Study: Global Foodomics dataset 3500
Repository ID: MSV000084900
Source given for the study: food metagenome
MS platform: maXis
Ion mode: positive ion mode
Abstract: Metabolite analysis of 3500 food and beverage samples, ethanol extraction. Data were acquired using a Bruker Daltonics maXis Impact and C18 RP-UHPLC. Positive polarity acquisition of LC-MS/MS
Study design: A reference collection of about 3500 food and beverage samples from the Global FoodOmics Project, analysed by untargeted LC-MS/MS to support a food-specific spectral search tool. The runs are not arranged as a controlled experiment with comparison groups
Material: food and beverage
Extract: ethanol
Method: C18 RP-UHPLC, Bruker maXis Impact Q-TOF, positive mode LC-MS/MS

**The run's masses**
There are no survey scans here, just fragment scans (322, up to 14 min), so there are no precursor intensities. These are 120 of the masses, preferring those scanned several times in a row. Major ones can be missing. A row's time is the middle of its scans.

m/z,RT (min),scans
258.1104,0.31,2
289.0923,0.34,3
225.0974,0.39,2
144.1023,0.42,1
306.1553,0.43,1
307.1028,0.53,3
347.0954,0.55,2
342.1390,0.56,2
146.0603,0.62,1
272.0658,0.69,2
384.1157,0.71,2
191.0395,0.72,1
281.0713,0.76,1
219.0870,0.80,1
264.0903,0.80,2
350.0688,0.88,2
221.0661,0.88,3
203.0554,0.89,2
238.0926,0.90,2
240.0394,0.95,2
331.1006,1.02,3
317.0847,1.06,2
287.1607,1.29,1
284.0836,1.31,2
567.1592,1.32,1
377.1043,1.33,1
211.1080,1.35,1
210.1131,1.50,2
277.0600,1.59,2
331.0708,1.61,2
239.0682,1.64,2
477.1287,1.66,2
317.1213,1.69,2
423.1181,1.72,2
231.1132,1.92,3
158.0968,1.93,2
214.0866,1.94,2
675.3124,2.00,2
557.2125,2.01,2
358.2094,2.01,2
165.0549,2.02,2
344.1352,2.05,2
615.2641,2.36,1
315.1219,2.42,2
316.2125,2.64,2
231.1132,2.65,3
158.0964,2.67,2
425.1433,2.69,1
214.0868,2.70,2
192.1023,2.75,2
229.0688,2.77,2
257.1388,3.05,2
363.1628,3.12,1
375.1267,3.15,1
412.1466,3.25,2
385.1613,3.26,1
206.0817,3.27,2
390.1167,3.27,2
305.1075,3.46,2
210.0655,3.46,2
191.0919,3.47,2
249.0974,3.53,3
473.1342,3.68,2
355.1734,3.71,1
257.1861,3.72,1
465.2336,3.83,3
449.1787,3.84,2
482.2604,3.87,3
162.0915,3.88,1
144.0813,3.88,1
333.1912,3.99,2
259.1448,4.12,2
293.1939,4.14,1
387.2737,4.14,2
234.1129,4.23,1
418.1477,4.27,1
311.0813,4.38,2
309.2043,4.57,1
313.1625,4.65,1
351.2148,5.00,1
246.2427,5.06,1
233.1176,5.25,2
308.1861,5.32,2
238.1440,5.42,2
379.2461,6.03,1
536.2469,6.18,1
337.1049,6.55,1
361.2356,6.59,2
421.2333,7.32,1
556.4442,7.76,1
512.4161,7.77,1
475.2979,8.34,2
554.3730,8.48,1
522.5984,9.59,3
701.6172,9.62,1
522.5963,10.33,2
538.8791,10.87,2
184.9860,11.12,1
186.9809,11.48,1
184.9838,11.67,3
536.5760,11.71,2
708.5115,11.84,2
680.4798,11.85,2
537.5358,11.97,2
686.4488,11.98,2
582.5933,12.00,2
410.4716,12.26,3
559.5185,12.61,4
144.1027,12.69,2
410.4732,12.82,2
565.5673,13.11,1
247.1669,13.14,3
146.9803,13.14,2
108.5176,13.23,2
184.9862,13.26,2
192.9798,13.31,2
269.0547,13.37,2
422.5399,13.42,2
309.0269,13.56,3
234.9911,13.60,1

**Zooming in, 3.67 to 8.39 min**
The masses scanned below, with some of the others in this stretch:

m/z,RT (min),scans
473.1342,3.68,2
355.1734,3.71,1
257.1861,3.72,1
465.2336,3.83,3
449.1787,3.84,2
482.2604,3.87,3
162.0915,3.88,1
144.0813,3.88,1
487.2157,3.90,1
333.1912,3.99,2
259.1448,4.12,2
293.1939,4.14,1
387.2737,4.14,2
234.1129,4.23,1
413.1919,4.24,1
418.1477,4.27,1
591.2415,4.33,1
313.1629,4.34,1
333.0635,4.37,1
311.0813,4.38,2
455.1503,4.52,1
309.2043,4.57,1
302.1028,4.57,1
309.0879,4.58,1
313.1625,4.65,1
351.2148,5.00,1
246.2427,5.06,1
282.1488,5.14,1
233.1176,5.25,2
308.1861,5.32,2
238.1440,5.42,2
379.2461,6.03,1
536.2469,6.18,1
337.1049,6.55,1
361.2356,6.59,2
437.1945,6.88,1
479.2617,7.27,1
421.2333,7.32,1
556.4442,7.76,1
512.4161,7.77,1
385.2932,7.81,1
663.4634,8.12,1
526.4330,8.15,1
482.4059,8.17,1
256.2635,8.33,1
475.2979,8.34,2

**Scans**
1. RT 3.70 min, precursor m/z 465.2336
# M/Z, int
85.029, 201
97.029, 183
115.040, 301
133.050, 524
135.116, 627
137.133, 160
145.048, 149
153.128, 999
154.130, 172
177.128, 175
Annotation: C21H37O11+; most likely C21H36O11 as [M+H]+. No structure assigned. Estimated probability 0.76.
Peaks: m/z 85.029 C4H5O2+; m/z 97.029 C5H5O2+; m/z 115.040 C5H7O3+; m/z 133.050 C5H9O4+; m/z 135.116 C10H15+; m/z 137.133 C10H17+; m/z 153.128 C10H17O+; m/z 177.128 C12H17O+

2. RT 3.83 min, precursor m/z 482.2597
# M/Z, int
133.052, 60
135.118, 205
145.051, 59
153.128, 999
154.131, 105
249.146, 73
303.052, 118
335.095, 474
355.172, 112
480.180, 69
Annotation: Comes out with scan 1, and the two masses fit one molecule, C21H36O11, as [M+H]+ there and [M+NH4]+ here. That would make the ion C21H40NO11+.
Ranked candidates for C21H36O11 [M+NH4]+: C=CC1(C)CCC(C(C)(C)OC2OC(COC3OCC(O)(CO)C3O)C(O)C(O)C2O)O1, p=12%; CC1(C)C2CCC(O)(COC3OC(COC4OCC(O)(CO)C4O)C(O)C(O)C3O)C1C2, p=4%; CC1(C)OC2(C)CCC1CC2OC1OC(COC2OCC(O)(CO)C2O)C(O)C(O)C1O, p=4%; Linalool oxide D 3-[apiosyl-(1->6)-glucoside], C=CC1(C)CCC(OC2OC(COC3OCC(O)(CO)C3O)C(O)C(O)C2O)C(C)(C)O1, p=4%; none of these, p=76%
Peaks: m/z 135.118 C10H15+; m/z 145.051 C6H9O4+; m/z 153.128 C10H17O+

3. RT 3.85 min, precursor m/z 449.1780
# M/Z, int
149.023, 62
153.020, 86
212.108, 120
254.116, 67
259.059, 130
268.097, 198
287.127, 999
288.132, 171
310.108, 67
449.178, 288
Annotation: C21H30NaO9+; most likely C21H30O9 as [M+Na]+. No structure assigned. This scan alone may not settle the call. Estimated probability 0.87.
Peaks: m/z 149.023 C8H5O3+; m/z 259.059 C12H12NaO5+ loss of C9H18O4; m/z 287.127 C15H20NaO4+ loss of C6H10O5; m/z 449.178 C21H30NaO9+ (precursor)

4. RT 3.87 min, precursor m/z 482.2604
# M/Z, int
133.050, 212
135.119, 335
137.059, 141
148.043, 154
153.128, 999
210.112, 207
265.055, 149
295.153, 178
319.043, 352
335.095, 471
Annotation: Elutes with scan 1, and together they fit one molecule, C21H36O11, as [M+H]+ there and [M+NH4]+ here. The ion is then C21H40NO11+.
Peaks: m/z 133.050 C5H9O4+; m/z 137.059 C8H9O2+; m/z 153.128 C10H17O+; m/z 210.112 C11H16NO3+; m/z 265.055 C9H13O9+

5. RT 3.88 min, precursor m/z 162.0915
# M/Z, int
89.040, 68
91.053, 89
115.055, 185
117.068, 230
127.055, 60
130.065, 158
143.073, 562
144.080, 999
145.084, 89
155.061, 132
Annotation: [M+H]+ of C10H11NO, probably Indole-3-ethanol, OCCc1c[nH]c2ccccc12. Estimated probability 0.76. Likely class: Indoles and derivatives.
Ranked candidates for C10H11NO [M+H]+: Indole-3-ethanol, OCCc1c[nH]c2ccccc12, p=76%; none of these, p=24%
Peaks: m/z 115.055 C9H7+ loss of CH5NO; m/z 127.055 C10H7+ loss of H2O + NH3; m/z 130.065 C9H8N+ indolylmethyl (quinolinium); m/z 143.073 C10H9N+•; m/z 144.080 C10H10N+ loss of H2O

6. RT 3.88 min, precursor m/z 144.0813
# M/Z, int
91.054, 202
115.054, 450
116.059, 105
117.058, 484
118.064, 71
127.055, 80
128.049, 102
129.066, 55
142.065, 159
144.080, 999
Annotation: Elutes with scan 5, and the two masses fit one molecule, C10H11NO, as [M+H]+ there and [M+H-H2O]+ here. So this ion is probably C10H10N+.
Peaks: m/z 91.054 C7H7+ loss of C3H3N; m/z 115.054 C9H7+ loss of CH3N; m/z 117.058 C8H7N+•; m/z 127.055 C10H7+ loss of NH3; m/z 128.049 C9H6N+ loss of CH4; m/z 144.080 C10H10N+ (precursor)

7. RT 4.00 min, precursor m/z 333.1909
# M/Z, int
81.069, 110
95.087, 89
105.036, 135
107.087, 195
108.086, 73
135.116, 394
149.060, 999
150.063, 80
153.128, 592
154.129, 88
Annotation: C16H29O7+; most likely C16H28O7 as [M+H]+. No structure assigned. This scan alone may not settle the call. Estimated probability 0.82.
Peaks: m/z 81.069 C6H9+; m/z 149.060 C9H9O2+; m/z 153.128 C10H17O+ loss of C6H12O6

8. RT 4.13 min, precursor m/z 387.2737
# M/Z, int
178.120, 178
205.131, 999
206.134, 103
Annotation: Ion formula C20H36N4NaO2+; adduct and structure open. Estimated probability 0.98.
Peaks: m/z 178.120 C9H17NNaO+; m/z 205.131 C10H18N2NaO+ loss of C10H18N2O

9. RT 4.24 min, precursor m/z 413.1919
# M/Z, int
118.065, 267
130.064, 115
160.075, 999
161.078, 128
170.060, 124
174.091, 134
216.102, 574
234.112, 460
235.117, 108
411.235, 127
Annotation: [M+NH4]+ of C19H25NO8; a weak lead is Ethyl 2-hydroxy-3-(3-indolyl)propanoate glucoside, CCOC(=O)C(Cc1c[nH]c2ccccc12)OC1OC(CO)C(O)C(O)C1O or something close to it. Estimated probability 0.69.
Peaks: m/z 118.065 C8H8N+; m/z 160.075 C10H10NO+; m/z 170.060 C11H8NO+; m/z 174.091 C11H12NO+; m/z 216.102 C13H14NO2+ loss of C6H15NO6; m/z 234.112 C13H16NO3+ loss of C6H13NO5

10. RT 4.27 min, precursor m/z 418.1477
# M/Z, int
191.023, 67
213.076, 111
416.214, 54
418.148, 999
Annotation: Elutes with scan 9, and the two masses fit one molecule, C19H25NO8, as [M+NH4]+ there and [M+Na]+ here. So this ion is probably C19H25NNaO8+.

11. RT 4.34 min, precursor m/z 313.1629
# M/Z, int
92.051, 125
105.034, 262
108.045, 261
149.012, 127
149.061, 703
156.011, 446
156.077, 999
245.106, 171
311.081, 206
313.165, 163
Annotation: Low-mass fragments fit 156.077 C6H10N3O2+, 108.045 C6H6NO+. Formula: undetermined. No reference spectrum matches.

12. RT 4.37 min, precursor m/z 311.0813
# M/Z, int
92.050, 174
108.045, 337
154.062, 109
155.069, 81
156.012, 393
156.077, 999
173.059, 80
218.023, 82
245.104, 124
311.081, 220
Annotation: [M+H]+ of C12H14N4O4S, probably Sulfadimethoxine, COc1cc(NS(=O)(=O)c2ccc(N)cc2)nc(OC)n1. Estimated probability 0.79. Likely class: Benzene and substituted derivatives.
Ranked candidates for C12H14N4O4S [M+H]+: Sulfadimethoxine, COc1cc(NS(=O)(=O)c2ccc(N)cc2)nc(OC)n1, p=79%; sulphamoprine, COc1cc(OC)nc(NS(=O)(=O)c2ccc(N)cc2)n1, p=9%; Sulfadoxine, COc1ncnc(NS(=O)(=O)c2ccc(N)cc2)c1OC, p=5%; none of these, p=7%
Peaks: m/z 92.050 C6H6N+; m/z 108.045 C6H6NO+; m/z 154.062 C6H8N3O2+ loss of C6H7NO2S; m/z 156.012 C6H6NO2S+ loss of C6H9N3O2; m/z 156.077 C6H10N3O2+ loss of C6H5NO2S; m/z 218.023 C6H8N3O4S+ loss of C6H7N; m/z 245.104 C12H13N4O2+ loss of H2O2S; m/z 311.081 C12H15N4O4S+ (precursor)

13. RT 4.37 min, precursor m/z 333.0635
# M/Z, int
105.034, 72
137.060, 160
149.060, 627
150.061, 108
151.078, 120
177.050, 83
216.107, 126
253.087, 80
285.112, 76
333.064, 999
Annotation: Comes out with scan 12, and together they fit one molecule, C12H14N4O4S, as [M+H]+ there and [M+Na]+ here. [M+Na]+ of C12H14N4O4S, probably Sulfadimethoxine, COc1cc(NS(=O)(=O)c2ccc(N)cc2)nc(OC)n1. This ion alone may not settle the call. Estimated probability 0.71.
Peaks: m/z 105.034 C7H5O+; m/z 137.060 C8H9O2+ loss of C4H5N4NaO2S; m/z 149.060 C9H9O2+ loss of C3H5N4NaO2S; m/z 333.064 C12H14N4NaO4S+ (precursor)

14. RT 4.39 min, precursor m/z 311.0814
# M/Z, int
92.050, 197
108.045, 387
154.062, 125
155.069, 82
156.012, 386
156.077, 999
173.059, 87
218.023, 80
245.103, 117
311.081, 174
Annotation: [M+H]+ of C12H14N4O4S, probably Sulfadimethoxine, COc1cc(NS(=O)(=O)c2ccc(N)cc2)nc(OC)n1. Estimated probability 0.79. Likely class: Benzene and substituted derivatives.
Ranked candidates for C12H14N4O4S [M+H]+: Sulfadimethoxine, COc1cc(NS(=O)(=O)c2ccc(N)cc2)nc(OC)n1, p=79%; sulphamoprine, COc1cc(OC)nc(NS(=O)(=O)c2ccc(N)cc2)n1, p=9%; Sulfadoxine, COc1ncnc(NS(=O)(=O)c2ccc(N)cc2)c1OC, p=5%; none of these, p=7%
Peaks: m/z 92.050 C6H6N+; m/z 108.045 C6H6NO+; m/z 154.062 C6H8N3O2+ loss of C6H7NO2S; m/z 156.012 C6H6NO2S+ loss of C6H9N3O2; m/z 156.077 C6H10N3O2+ loss of C6H5NO2S; m/z 218.023 C6H8N3O4S+ loss of C6H7N; m/z 245.103 C12H13N4O2+ loss of H2O2S; m/z 311.081 C12H15N4O4S+ (precursor)

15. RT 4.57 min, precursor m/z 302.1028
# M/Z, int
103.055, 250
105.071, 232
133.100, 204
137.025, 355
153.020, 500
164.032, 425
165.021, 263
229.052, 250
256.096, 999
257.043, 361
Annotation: Ion formula probably C16H16NO5+.

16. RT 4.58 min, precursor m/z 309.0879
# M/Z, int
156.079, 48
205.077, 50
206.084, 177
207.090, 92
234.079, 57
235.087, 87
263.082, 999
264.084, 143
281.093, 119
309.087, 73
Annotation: [M+H]+ of C17H12N2O4, probably Flazin, O=C(O)c1cc2c([nH]c3ccccc32)c(-c2ccc(CO)o2)n1. Estimated probability 0.80. Likely class: Harmala alkaloids.
Ranked candidates for C17H12N2O4 [M+H]+: Flazin, O=C(O)c1cc2c([nH]c3ccccc32)c(-c2ccc(CO)o2)n1, p=80%; none of these, p=20%
Peaks: m/z 205.077 C14H9N2+ loss of C3H4O4; m/z 206.084 C14H10N2+•; m/z 235.087 C15H11N2O+ loss of C2H2O3; m/z 263.082 C16H11N2O2+ loss of CH2O2; m/z 281.093 C16H13N2O3+ loss of CO; m/z 309.087 C17H13N2O4+ (precursor)

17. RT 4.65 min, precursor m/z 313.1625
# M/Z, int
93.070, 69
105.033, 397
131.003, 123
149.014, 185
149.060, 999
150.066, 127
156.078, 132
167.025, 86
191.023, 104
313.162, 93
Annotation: Low-mass fragments fit 105.033 C7H5O+. Commonly read as 105.033 (benzoyl), though other structures fit. Formula: undetermined. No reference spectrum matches.

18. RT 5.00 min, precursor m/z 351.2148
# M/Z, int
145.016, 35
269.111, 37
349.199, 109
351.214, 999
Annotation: Ion formula probably C18H32NaO5+. This scan alone may not settle the call.

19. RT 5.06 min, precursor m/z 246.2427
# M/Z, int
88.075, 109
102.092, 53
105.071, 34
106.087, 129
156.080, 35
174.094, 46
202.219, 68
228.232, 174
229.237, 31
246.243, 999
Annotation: Ion formula C14H32NO2+; adduct and structure open. This scan alone may not settle the call.

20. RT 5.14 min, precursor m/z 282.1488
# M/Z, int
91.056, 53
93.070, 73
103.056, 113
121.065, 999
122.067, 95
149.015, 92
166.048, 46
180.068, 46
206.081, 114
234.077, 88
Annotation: Low-mass fragments fit 121.065 C8H9O+, 93.070 C7H9+. Candidate ion formulas, none certain: C18H20NO2+ 0.37. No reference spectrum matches.

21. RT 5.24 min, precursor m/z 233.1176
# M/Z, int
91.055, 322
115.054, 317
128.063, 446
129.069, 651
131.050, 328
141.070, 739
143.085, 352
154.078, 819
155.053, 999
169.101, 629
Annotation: C14H17O3+; most likely C14H16O3 as [M+H]+. No structure assigned. Estimated probability 0.93.
Peaks: m/z 91.055 C7H7+ loss of C7H10O3; m/z 115.054 C9H7+ loss of C5H10O3; m/z 128.063 C10H8+•; m/z 129.069 C10H9+ loss of C4H8O3; m/z 131.050 C9H7O+ loss of C5H10O2; m/z 141.070 C11H9+ loss of C3H8O3; m/z 143.085 C11H11+ loss of C3H6O3; m/z 154.078 C12H10+•; m/z 169.101 C13H13+ loss of CH2O2 + H2O

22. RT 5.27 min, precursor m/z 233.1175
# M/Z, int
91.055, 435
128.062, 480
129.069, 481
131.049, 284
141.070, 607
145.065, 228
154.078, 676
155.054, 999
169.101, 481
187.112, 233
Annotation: C14H17O3+; most likely C14H16O3 as [M+H]+. No structure assigned. Estimated probability 0.93.
Peaks: m/z 91.055 C7H7+ loss of C7H10O3; m/z 128.062 C10H8+•; m/z 129.069 C10H9+ loss of C4H8O3; m/z 131.049 C9H7O+ loss of C5H10O2; m/z 141.070 C11H9+ loss of C3H8O3; m/z 145.065 C10H9O+ loss of C4H8O2; m/z 154.078 C12H10+•; m/z 169.101 C13H13+ loss of CH2O2 + H2O; m/z 187.112 C13H15O+ loss of CH2O2

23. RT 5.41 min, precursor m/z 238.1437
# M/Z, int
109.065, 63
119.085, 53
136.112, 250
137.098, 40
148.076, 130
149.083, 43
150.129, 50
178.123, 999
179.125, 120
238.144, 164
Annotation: C13H20NO3+; most likely C13H19NO3 as [M+H]+. No structure assigned. Estimated probability 0.86.
Peaks: m/z 109.065 C7H9O+ loss of C6H11NO2; m/z 119.085 C9H11+ loss of C4H9NO3; m/z 136.112 C9H14N+ loss of C4H6O3; m/z 148.076 C9H10NO+ loss of C4H10O2; m/z 150.129 C10H16N+ loss of C3H4O3; m/z 178.123 C11H16NO+ loss of C2H4O2; m/z 238.144 C13H20NO3+ (precursor)

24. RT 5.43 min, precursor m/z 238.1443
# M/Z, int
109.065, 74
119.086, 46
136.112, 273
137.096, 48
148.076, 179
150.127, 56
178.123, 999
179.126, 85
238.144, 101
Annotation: C13H20NO3+; most likely C13H19NO3 as [M+H]+. No structure assigned. Estimated probability 0.86.
Peaks: m/z 109.065 C7H9O+ loss of C6H11NO2; m/z 119.086 C9H11+ loss of C4H9NO3; m/z 136.112 C9H14N+ loss of C4H6O3; m/z 137.096 C9H13O+ loss of C4H7NO2; m/z 148.076 C9H10NO+ loss of C4H10O2; m/z 150.127 C10H16N+ loss of C3H4O3; m/z 178.123 C11H16NO+ loss of C2H4O2; m/z 238.144 C13H20NO3+ (precursor)

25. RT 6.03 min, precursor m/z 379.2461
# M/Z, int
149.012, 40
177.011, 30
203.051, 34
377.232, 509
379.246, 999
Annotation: Ion formula C20H36NaO5+; adduct and structure open. This ion alone may not settle the call.

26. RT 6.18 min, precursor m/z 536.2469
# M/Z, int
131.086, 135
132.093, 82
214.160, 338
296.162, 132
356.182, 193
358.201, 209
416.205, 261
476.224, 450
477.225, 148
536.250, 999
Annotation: Losses from the precursor: C6H12O6 to 356.182. Formula: undetermined. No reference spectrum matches.

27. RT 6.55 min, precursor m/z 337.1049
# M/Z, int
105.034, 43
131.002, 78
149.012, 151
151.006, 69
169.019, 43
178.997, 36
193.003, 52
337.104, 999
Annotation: Ion formula C18H18NaO5+; adduct and structure open. This ion alone may not settle the call.

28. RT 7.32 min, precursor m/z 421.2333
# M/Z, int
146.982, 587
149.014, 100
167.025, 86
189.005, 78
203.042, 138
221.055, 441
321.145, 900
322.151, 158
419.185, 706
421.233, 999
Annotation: C18H39NaO7P+; most likely C18H39O7P as [M+Na]+. No structure assigned.

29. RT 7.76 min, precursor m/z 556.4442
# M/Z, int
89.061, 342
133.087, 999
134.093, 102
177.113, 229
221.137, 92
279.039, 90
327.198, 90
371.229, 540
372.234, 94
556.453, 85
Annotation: C28H62NO9+; most likely C28H58O9 as [M+NH4]+. No structure assigned. Estimated probability 0.88. Likely class: Organooxygen compounds. This scan alone may not settle the call.
Ranked candidates for C28H58O9 [M+NH4]+: Octaethylene glycol monododecyl ether, CCCCCCCCCCCCOCCOCCOCCOCCOCCOCCOCCOCCO, p=42%; CCCCCCCCCCC(C)OCCOCCOCCOCCOCCOCCOCCOCCO (in silico), p=3%; none of these, p=55%
Peaks: m/z 89.061 C4H9O2+; m/z 133.087 C6H13O3+; m/z 177.113 C8H17O4+

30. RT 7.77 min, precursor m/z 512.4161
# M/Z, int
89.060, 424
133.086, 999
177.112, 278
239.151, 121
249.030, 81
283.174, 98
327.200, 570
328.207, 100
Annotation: C26H58NO8+; most likely C26H54O8 as [M+NH4]+. No structure assigned. Estimated probability 0.93. Likely class: Organooxygen compounds.
Ranked candidates for C26H54O8 [M+NH4]+: Dodecylheptaglycol, CCCCCCCCCCCCOCCOCCOCCOCCOCCOCCOCCO, p=38%; CCCCCCCCCCC(C)OCCOCCOCCOCCOCCOCCOCCO (in silico), p=4%; CCCCCCCC(CCCC)OCCOCCOCCOCCOCCOCCOCCO, p=4%; none of these, p=54%
Peaks: m/z 89.060 C4H9O2+; m/z 133.086 C6H13O3+; m/z 177.112 C8H17O4+; m/z 239.151 C13H21NO3+•

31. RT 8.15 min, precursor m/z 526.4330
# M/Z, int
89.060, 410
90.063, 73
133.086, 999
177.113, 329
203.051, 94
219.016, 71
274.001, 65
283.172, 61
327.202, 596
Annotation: C27H60NO8+; most likely C27H56O8 as [M+NH4]+. No structure assigned. Estimated probability 0.97. Likely class: Organooxygen compounds.
Ranked candidates for C27H56O8 [M+NH4]+: CCCCCCCCCCCCCOCCOCCOCCOCCOCCOCCOCCO, p=19%; CCCCCCCCCCCC(C)OCCOCCOCCOCCOCCOCCOCCO (in silico), p=10%; none of these, p=71%
Peaks: m/z 327.202 C14H31O8+ loss of C13H29N

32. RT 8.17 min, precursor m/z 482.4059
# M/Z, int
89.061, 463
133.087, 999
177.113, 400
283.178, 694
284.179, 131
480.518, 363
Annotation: Ion formula C25H56NO7+; adduct and structure open. This scan alone may not settle the call. Much of the strong signal is not assigned to this ion.

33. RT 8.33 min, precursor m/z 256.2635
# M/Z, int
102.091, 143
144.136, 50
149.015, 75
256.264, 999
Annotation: Ion formula probably C16H34NO+. Estimated probability 0.79.
Ranked candidates for C16H33NO [M+H]+: N-(9-methyldecyl)pentanamide, CCCCC(=O)NCCCCCCCCC(C)C, p=23%; N-undecylpentanamide, CCCCCCCCCCCNC(=O)CCCC, p=9%; Palmitamide, CCCCCCCCCCCCCCCC(N)=O, p=4%; none of these, p=64%
Peaks: m/z 102.091 C5H12NO+ loss of C11H22; m/z 256.264 C16H34NO+ (precursor)

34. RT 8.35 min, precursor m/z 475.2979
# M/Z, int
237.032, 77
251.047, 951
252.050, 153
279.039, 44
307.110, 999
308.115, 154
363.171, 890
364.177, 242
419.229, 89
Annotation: C28H44O4P+; most likely C28H43O4P as [M+H]+. No structure assigned. Estimated probability 0.90. Likely class: Organic phosphoric acids and derivatives.
Peaks: m/z 237.032 C11H10O4P+; m/z 251.047 C12H12O4P+; m/z 307.110 C16H20O4P+ loss of C12H24

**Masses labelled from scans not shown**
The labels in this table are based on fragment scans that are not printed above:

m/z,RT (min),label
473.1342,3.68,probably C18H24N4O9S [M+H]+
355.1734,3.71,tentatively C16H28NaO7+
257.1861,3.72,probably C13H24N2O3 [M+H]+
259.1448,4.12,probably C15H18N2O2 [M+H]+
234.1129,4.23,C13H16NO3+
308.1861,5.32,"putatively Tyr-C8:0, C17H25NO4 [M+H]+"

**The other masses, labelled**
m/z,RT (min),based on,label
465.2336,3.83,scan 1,probably C21H36O11 [M+H]+
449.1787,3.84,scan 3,probably C21H30O9 [M+Na]+
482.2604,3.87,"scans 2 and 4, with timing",probably [M+NH4]+ of the molecule that gives 465.2336 (C21H36O11)
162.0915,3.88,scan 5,"likely Indole-3-ethanol, C10H11NO [M+H]+"
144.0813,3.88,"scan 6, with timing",probably [M+H-H2O]+ of the molecule that gives 162.0915 (likely Indole-3-ethanol)
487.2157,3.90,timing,probably [M+Na]+ of the molecule that gives 465.2336 (C21H36O11)
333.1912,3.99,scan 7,probably C16H28O7 [M+H]+
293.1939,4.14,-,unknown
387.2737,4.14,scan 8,C20H36N4NaO2+
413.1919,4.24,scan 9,"tentatively Ethyl 2-hydroxy-3-(3-indolyl)propanoate glucoside or an isomer, C19H25NO8 [M+NH4]+"
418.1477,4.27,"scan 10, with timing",probably [M+Na]+ of the molecule that gives 413.1919 (C19H25NO8)
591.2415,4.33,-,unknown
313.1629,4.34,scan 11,unknown
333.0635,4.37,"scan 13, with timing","probably [M+Na]+ of the molecule that gives 311.0813 (likely Sulfadimethoxine), often an added standard"
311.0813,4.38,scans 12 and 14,"likely Sulfadimethoxine, C12H14N4O4S [M+H]+, often an added standard"
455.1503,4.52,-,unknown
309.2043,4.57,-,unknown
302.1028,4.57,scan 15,tentatively C16H16NO5+
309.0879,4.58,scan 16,"likely Flazin, C17H12N2O4 [M+H]+"
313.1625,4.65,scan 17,unknown
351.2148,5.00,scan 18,tentatively C18H32NaO5+
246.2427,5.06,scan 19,probably C14H32NO2+
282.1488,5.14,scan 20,unknown
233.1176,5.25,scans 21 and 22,probably C14H16O3 [M+H]+
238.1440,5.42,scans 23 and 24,probably C13H19NO3 [M+H]+
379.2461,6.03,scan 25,probably C20H36NaO5+
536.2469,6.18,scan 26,unknown
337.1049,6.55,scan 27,probably C18H18NaO5+
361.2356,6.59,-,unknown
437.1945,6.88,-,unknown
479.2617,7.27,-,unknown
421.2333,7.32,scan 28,probably C18H39O7P [M+Na]+
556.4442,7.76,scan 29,probably C28H58O9 [M+NH4]+
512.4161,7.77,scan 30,probably C26H54O8 [M+NH4]+
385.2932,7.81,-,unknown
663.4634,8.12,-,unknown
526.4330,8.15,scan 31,probably C27H56O8 [M+NH4]+
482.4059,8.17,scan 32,probably C25H56NO7+ (the spectrum may be mixed)
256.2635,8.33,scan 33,tentatively C16H34NO+
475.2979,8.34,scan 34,probably C28H43O4P [M+H]+

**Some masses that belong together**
- At 3.83 min, 3 masses probably come from one molecule, C21H36O11: 465.2336 [M+H]+, 487.2157 [M+Na]+ and 482.2604 [M+NH4]+.
- At 3.88 min, 2 masses probably come from one molecule, likely Indole-3-ethanol (C10H11NO): 162.0915 [M+H]+ and 144.0813 [M+H-H2O]+.
- At 4.24 min, 2 masses probably come from one molecule, tentatively Ethyl 2-hydroxy-3-(3-indolyl)propanoate glucoside or an isomer (C19H25NO8): 413.1919 [M+NH4]+ and 418.1477 [M+Na]+.
- At 4.38 min, 2 masses probably come from one molecule, likely Sulfadimethoxine (C12H14N4O4S), often an added standard: 311.0813 [M+H]+ and 333.0635 [M+Na]+.